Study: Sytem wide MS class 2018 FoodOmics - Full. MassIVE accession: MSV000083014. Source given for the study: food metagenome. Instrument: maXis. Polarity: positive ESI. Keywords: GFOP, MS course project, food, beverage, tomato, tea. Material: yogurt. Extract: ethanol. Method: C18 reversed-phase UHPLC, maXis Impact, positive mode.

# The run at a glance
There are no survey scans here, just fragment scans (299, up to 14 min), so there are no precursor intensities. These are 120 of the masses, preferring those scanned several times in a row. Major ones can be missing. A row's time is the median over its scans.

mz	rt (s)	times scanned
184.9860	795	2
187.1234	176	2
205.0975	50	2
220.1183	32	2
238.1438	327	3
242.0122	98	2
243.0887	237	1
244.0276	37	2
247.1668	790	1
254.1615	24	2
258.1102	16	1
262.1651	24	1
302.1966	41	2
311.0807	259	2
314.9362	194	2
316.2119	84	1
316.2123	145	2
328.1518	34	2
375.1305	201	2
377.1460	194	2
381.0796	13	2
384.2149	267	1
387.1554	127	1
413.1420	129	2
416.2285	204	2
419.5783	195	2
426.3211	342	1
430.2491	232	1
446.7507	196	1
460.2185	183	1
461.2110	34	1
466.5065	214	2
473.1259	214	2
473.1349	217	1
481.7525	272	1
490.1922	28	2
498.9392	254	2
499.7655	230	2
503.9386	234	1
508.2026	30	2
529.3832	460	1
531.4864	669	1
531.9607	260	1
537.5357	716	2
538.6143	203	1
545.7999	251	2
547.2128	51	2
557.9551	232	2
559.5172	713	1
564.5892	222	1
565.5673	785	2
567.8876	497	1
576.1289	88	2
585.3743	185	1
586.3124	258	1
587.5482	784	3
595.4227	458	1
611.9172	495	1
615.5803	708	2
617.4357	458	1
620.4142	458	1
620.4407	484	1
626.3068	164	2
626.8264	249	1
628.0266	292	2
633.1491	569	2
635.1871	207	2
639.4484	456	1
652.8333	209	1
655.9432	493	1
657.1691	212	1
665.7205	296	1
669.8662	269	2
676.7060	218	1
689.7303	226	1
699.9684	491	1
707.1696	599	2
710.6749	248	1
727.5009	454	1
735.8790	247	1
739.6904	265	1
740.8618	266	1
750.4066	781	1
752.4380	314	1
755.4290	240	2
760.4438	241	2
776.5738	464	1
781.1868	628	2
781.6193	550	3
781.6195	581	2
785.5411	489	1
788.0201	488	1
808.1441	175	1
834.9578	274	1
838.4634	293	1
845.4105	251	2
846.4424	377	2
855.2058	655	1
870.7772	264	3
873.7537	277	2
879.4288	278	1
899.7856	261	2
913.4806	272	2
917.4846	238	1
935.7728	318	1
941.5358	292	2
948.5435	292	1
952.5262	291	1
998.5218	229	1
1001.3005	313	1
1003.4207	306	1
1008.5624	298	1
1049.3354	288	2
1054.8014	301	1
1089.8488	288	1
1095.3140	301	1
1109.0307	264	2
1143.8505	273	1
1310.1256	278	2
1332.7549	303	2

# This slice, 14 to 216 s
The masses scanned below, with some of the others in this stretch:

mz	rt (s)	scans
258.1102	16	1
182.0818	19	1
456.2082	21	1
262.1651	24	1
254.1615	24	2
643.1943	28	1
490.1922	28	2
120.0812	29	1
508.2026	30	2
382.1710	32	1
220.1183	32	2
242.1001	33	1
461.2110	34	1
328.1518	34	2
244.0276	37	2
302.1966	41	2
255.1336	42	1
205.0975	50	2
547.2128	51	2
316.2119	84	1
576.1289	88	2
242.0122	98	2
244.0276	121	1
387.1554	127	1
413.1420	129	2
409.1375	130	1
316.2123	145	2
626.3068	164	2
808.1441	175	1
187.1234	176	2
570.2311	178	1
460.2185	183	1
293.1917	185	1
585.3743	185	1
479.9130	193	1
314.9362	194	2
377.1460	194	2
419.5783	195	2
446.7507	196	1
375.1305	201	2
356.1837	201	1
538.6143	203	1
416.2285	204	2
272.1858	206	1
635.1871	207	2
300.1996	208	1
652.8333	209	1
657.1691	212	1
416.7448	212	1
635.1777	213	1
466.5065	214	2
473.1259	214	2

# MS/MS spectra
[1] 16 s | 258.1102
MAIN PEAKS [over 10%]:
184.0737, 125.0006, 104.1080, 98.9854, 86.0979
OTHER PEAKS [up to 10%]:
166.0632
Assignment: Fragment formulas: 184.0737 C5H15NO4P+, 166.0632 C5H13NO3P+, 125.0006 C2H6O4P+, 104.1080 C5H14NO+, 98.9854 H4O4P+. Putatively Glycero-3-phosphocholine (C8H20NO6P, [M+H]+): C[N+](C)(C)CCOP(=O)([O-])OCC(O)CO

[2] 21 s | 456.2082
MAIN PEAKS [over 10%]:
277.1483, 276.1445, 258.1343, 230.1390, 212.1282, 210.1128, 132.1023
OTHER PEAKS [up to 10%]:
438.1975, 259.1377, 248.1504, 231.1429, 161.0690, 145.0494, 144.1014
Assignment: Peaks explained: 276.1445 C12H22NO6+, 258.1343 C12H20NO5+. Likely formula C18H33NO12 ([M+H]+, ion C18H34NO12+). Estimated probability 0.98.
Ranked candidates for C18H33NO12 [M+H]+:
CC(C)CC(NCC1(O)OCC(O)C(OC2OC(CO)C(O)C(O)C2O)C1O)C(=O)O (23%)
CC(C)CC(NCC1(O)OC(CO)C(OC2OC(CO)C(O)C(O)C2O)C1O)C(=O)O (13%)
something else (64%)

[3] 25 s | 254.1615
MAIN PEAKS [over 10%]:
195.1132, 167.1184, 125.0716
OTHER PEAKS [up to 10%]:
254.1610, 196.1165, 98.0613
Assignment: Assigned ions: 195.1132 C10H15N2O2+, 167.1184 C9H15N2O+, 125.0716 C6H9N2O+, 98.0613 C5H8NO+. [M+H]+ of C11H19N5O2; a weak lead is Verpacamide A, NC(N)=NCCCC1NC(=O)C2CCCN2C1=O or something close to it. Estimated probability 0.68. Class: Carboxylic acids and derivatives.

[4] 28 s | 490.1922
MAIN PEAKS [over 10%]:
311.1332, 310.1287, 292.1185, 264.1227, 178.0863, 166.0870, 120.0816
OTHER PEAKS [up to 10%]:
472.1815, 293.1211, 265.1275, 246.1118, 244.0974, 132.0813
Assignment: Assigned ions: 310.1287 C15H20NO6+, 292.1185 C15H18NO5+, 178.0863 C10H12NO2+, 166.0870 C9H12NO2+, 132.0813 C9H10N+, 120.0816 C8H10N+. Likely formula C21H31NO12 ([M+H]+, ion C21H32NO12+). Estimated probability 0.99. Class: Carboxylic acids and derivatives.
Ranked candidates for C21H31NO12 [M+H]+:
O=C(O)C(Cc1ccccc1)NCC1(O)OCC(O)C(OC2OC(CO)C(O)C(O)C2O)C1O (24%)
O=C(O)C(Cc1ccccc1)NCC1(O)OC(CO)C(OC2OC(CO)C(O)C(O)C2O)C1O (in silico) (6%)
something else (70%)

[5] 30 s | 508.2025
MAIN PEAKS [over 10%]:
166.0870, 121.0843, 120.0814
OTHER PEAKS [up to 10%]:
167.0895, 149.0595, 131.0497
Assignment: Tentative composition C21H34NO13+. Another ion of the same compound would help confirm this. Estimated probability 0.72.

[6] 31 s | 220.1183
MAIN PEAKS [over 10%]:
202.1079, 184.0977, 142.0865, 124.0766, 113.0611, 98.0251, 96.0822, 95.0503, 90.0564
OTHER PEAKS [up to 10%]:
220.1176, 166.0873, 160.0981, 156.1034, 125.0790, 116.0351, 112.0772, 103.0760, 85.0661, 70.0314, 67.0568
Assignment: Peaks explained: 142.0865 C7H12NO2+, 124.0766 C7H10NO+, 95.0503 C6H7O+. C9H17NO5, seen as [M+H]+; assigned to pantothenic acid, CC(C)(CO)C(O)C(=O)NCCC(=O)O. Estimated probability 0.95.
Ranked candidates for C9H17NO5 [M+H]+:
pantothenic acid, CC(C)(CO)C(O)C(=O)NCCC(=O)O (95%)
something else (5%)

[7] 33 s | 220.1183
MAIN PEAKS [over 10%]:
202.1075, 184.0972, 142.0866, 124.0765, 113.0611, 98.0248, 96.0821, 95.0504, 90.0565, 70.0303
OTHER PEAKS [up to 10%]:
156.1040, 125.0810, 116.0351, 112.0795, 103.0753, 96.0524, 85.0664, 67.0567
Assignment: Losses from the precursor: H2O to 202.1075, 2 H2O to 184.0972. Likely pantothenic acid, CC(C)(CO)C(O)C(=O)NCCC(=O)O (C9H17NO5, [M+H]+). This scan alone may not settle the call. Estimated probability 0.76.
Ranked candidates for C9H17NO5 [M+H]+:
pantothenic acid, CC(C)(CO)C(O)C(=O)NCCC(=O)O (76%)
3-[(3,5-dihydroxy-3-methylpentanoyl)amino]propanoic acid, CC(O)(CCO)CC(=O)NCCC(=O)O (3%)
something else (21%)

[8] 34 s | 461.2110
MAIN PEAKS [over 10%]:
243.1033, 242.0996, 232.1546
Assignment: Elutes with scan 6, and the two masses fit one molecule, C9H17NO5, as [M+H]+ there and [2M+Na]+ here. That would make the ion C18H34N2NaO10+.

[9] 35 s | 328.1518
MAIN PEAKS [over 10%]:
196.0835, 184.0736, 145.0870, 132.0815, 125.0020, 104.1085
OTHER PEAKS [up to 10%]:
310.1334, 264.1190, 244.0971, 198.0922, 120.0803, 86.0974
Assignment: By mass alone: 145.0870 C7H13O3+, 132.0815 C9H10N+, 86.0974 C5H12N+.

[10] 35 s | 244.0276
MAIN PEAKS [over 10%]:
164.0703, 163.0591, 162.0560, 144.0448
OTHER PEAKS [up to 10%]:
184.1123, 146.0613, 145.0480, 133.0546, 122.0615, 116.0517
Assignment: Losses from the precursor: SO3 to 164.0703. Likely formula C9H9NO5S ([M+H]+, ion C9H10NO5S+). This scan alone may not settle the call. Estimated probability 0.92.

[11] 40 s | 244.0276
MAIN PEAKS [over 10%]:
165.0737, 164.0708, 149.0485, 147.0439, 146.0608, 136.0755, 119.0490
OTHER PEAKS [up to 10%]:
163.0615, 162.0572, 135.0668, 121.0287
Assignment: Fragments: 164.0708 C9H10NO2+, 147.0439 C9H7O2+, 146.0608 C9H8NO+, 136.0755 C8H10NO+, 121.0287 C7H5O2+, 119.0490 C8H7O+. Likely formula C9H9NO5S ([M+H]+, ion C9H10NO5S+). Estimated probability 0.99.

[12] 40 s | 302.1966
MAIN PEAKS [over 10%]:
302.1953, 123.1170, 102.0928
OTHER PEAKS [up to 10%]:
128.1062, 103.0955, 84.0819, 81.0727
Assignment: [M+H]+ of C15H27NO5; best candidate, uncertain: CC1(C)CC(O)CC(C)(C)N1CCOC(=O)CCC(=O)O. This scan alone may not settle the call. Estimated probability 0.68.
Ranked candidates for C15H27NO5 [M+H]+:
CC1(C)CC(O)CC(C)(C)N1CCOC(=O)CCC(=O)O (68%)
something else (32%)

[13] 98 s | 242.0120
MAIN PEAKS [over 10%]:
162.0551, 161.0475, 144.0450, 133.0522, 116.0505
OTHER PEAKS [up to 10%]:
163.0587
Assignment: Assigned product ions: 162.0551 C9H8NO2+, 144.0450 C9H6NO+. Likely formula C9H7NO5S ([M+H]+, ion C9H8NO5S+). Estimated probability 0.98.
Ranked candidates for C9H7NO5S [M+H]+:
(2-oxo-1H-quinolin-8-yl) hydrogen sulfate, O=c1ccc2cccc(OS(=O)(=O)O)c2[nH]1 (24%)
(8-hydroxyquinolin-5-yl) hydrogen sulfate, O=S(=O)(O)Oc1ccc(O)c2ncccc12 (10%)
2,8-Quinolinediol 2-sulfate, O=S(=O)(O)Oc1ccc2cccc(O)c2n1 (3%)
something else (63%)

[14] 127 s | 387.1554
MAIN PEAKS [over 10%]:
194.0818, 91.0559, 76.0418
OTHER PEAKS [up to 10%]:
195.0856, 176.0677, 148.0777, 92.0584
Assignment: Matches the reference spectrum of Phenylacetylglycine. Formula C10H11NO3, ion [2M+H]+, structure c1ccc(CC(=O)NCC(=O)O)cc1.

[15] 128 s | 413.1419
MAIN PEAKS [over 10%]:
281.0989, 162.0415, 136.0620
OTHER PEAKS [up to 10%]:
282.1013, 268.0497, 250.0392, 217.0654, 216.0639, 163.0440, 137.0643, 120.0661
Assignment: Marker ions: 136.0620 protonated adenine. N6-Threonylcarbamoyladenosine, C15H20N6O8, [M+H]+, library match (level 2). SMILES OC1C(CO)OC(n2cnc3c(NC(=O)NC(C(=O)O)C(C)O)ncnc32)C1O

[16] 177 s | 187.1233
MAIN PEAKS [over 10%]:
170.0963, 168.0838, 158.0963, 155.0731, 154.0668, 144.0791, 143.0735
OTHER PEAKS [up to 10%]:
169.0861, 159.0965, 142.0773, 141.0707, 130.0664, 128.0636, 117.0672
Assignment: Losses from the precursor: NH3 to 170.0963. Assigned ions: 170.0963 C12H12N+, 158.0963 C11H12N+. [M+H]+ of C12H14N2; best candidate, uncertain: Tetrahydroharman, CC1NCCc2c1[nH]c1ccccc21. Estimated probability 0.63.
Ranked candidates for C12H14N2 [M+H]+:
Tetrahydroharman, CC1NCCc2c1[nH]c1ccccc21 (63%)
1-methyl-2,3,4,5-tetrahydro-1H-pyrido[4,3-b]indole, CC1NCCc2[nH]c3ccccc3c21 (6%)
something else (31%)

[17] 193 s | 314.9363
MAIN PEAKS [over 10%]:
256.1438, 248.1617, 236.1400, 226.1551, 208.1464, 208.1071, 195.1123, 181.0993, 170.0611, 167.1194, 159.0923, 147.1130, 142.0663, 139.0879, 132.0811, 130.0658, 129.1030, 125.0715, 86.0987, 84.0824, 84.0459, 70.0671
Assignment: No confident match or formula.

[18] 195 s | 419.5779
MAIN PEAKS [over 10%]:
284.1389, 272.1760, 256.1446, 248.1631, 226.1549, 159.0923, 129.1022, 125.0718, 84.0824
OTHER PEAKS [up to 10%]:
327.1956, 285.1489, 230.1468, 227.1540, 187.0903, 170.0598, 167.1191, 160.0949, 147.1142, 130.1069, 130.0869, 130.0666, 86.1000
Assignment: By mass alone: 159.0923 C10H11N2+, 130.0869 C6H12NO2+, 125.0718 C6H9N2O+.

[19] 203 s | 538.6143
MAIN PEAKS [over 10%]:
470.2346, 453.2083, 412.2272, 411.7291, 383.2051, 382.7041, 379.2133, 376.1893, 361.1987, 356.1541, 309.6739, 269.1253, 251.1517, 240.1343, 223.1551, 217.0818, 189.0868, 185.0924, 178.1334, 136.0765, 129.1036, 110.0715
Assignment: By mass alone: 136.0765 C8H10NO+, 110.0715 C5H8N3+.

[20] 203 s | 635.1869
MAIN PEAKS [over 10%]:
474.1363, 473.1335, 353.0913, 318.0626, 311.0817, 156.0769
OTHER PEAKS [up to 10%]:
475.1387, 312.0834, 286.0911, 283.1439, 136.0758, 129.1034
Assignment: Losses from the precursor: C6H10O5 to 473.1335, C12H20O10 to 311.0817. Fragment formulas: 286.0911 C16H16NO2S+, 156.0769 C6H10N3O2+, 129.1034 C6H13N2O+. [M+H]+ of C24H34N4O14S; probably COc1cc(NS(=O)(=O)c2ccc(NC3OC(CO)C(OC4OC(CO)C(O)C(O)C4O)C(O)C3O)cc2)nc(OC)n1 or a near isomer. Estimated probability 0.72.

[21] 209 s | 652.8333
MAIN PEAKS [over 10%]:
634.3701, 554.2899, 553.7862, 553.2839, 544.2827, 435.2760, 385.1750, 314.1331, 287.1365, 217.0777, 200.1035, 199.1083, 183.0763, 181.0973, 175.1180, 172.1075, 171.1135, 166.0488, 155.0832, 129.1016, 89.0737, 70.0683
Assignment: By mass alone: 171.1135 C8H15N2O2+.

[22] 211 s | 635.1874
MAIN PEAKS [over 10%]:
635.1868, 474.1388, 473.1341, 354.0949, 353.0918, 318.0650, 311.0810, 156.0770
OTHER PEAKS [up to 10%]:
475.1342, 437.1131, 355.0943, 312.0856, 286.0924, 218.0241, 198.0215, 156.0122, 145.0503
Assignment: Losses from the precursor: C6H10O5 to 473.1341, C12H20O10 to 311.0810. Peaks explained: 318.0650 C12H16NO7S+, 286.0924 C12H16NO7+, 156.0770 C6H10N3O2+, 156.0122 C6H6NO2S+. [M+H]+ of C24H34N4O14S; probably COc1cc(NS(=O)(=O)c2ccc(NC3OC(CO)C(OC4OC(CO)C(O)C(O)C4O)C(O)C3O)cc2)nc(OC)n1 or a near isomer. Estimated probability 0.74.

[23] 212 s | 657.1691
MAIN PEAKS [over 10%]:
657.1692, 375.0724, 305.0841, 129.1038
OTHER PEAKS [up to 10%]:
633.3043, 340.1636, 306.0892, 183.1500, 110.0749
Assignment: Appears at about the same time as scan 20, and the two masses fit one molecule, C24H34N4O14S, as [M+H]+ there and [M+Na]+ here. [M+Na]+ of C24H34N4O14S; a weak lead is COc1cc(NS(=O)(=O)c2ccc(NC3OC(CO)C(OC4OC(CO)C(O)C(O)C4O)C(O)C3O)cc2)nc(OC)n1 or something close to it. Another ion of the same compound would help confirm this. Estimated probability 0.69.

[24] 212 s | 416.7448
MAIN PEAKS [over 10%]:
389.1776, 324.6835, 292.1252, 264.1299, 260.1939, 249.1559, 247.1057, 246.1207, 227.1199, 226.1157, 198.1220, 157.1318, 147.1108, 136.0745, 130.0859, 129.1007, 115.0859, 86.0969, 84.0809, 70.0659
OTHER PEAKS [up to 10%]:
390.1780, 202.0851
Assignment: By mass alone: 86.0969 C5H12N+, 84.0809 C5H10N+, 70.0659 C4H8N+.

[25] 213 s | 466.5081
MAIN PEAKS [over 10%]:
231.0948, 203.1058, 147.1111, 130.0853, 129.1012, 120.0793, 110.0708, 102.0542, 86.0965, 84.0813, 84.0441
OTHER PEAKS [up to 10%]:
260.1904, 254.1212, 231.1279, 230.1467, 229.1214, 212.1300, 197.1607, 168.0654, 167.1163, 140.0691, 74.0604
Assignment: By mass alone: 86.0965 C5H12N+, 84.0813 C5H10N+, 84.0441 C4H6NO+, 74.0604 C3H8NO+.

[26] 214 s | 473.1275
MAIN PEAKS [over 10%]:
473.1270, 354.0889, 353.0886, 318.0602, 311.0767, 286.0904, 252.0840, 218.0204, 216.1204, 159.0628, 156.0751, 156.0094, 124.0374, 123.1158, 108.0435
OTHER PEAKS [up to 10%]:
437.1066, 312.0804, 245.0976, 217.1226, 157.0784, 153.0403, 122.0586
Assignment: Losses from the precursor: C6H10O5 to 311.0767.

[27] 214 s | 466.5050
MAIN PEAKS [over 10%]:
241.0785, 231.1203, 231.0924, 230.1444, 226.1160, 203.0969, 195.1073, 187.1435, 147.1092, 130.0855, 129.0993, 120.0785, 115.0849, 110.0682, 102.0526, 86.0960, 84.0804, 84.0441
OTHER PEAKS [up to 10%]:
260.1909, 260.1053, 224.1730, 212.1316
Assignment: By mass alone: 84.0804 C5H10N+, 84.0441 C4H6NO+.

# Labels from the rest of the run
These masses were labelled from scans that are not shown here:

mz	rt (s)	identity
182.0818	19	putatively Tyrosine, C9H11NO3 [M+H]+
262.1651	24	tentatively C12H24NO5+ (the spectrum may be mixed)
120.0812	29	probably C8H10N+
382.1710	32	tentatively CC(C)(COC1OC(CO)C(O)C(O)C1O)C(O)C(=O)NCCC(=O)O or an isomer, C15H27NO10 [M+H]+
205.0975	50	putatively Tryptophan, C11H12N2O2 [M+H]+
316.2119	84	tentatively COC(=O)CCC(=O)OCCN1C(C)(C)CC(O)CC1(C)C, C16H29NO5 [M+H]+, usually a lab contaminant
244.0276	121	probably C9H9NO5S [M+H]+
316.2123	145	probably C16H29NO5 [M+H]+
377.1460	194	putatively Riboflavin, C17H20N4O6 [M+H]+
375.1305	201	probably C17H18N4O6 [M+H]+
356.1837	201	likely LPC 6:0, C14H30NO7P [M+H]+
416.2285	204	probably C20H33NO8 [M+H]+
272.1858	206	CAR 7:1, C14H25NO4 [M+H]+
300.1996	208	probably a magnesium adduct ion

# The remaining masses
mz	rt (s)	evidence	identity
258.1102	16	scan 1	putatively Glycero-3-phosphocholine, C8H20NO6P [M+H]+
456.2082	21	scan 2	probably C18H33NO12 [M+H]+
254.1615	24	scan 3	tentatively Verpacamide A or an isomer, C11H19N5O2 [M+H]+
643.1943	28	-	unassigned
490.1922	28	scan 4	probably C21H31NO12 [M+H]+
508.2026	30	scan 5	tentatively C21H34NO13+
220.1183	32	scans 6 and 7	pantothenic acid, C9H17NO5 [M+H]+
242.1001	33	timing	probably [M+Na]+ of the molecule that gives 220.1183 (pantothenic acid)
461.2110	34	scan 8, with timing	probably [2M+Na]+ of the molecule that gives 220.1183 (pantothenic acid)
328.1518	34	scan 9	unassigned
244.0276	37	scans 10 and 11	probably C9H9NO5S [M+H]+
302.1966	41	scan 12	tentatively CC1(C)CC(O)CC(C)(C)N1CCOC(=O)CCC(=O)O, C15H27NO5 [M+H]+, usually a lab contaminant
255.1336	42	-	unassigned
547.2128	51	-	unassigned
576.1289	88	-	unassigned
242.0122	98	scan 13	probably C9H7NO5S [M+H]+
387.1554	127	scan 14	putatively Phenylacetylglycine, C10H11NO3 [2M+H]+
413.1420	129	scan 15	putatively N6-Threonylcarbamoyladenosine, C15H20N6O8 [M+H]+
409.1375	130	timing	probably [2M+Na]+ of the molecule that gives 387.1554 (putatively Phenylacetylglycine)
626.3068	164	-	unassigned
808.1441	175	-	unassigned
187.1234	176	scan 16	tentatively Tetrahydroharman, C12H14N2 [M+H]+
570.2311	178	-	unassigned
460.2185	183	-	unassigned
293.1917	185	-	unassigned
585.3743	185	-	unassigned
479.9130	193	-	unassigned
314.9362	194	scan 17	unassigned
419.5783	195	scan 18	unassigned
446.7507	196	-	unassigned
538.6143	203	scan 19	unassigned
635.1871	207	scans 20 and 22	likely COc1cc(NS(=O)(=O)c2ccc(NC3OC(CO)C(OC4OC(CO)C(O)C(O)C4O)C(O)C3O)cc2)nc(OC)n1 or an isomer, C24H34N4O14S [M+H]+
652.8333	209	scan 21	unassigned
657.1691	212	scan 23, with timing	probably [M+Na]+ of the molecule that gives 635.1871 (C24H34N4O14S)
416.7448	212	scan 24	unassigned
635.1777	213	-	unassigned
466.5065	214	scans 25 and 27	unassigned
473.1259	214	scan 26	unassigned

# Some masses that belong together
- At 32 s, 3 masses probably come from one molecule, pantothenic acid (C9H17NO5): 220.1183 [M+H]+, 242.1001 [M+Na]+ and 461.2110 [2M+Na]+.
- At 127 s, 2 masses probably come from one molecule, putatively Phenylacetylglycine (C10H11NO3): 387.1554 [2M+H]+ and 409.1375 [2M+Na]+.
- At 207 s, 2 masses probably come from one molecule, likely COc1cc(NS(=O)(=O)c2ccc(NC3OC(CO)C(OC4OC(CO)C(O)C(O)C4O)C(O)C3O)cc2)nc(OC)n1 or an isomer (C24H34N4O14S): 635.1871 [M+H]+ and 657.1691 [M+Na]+.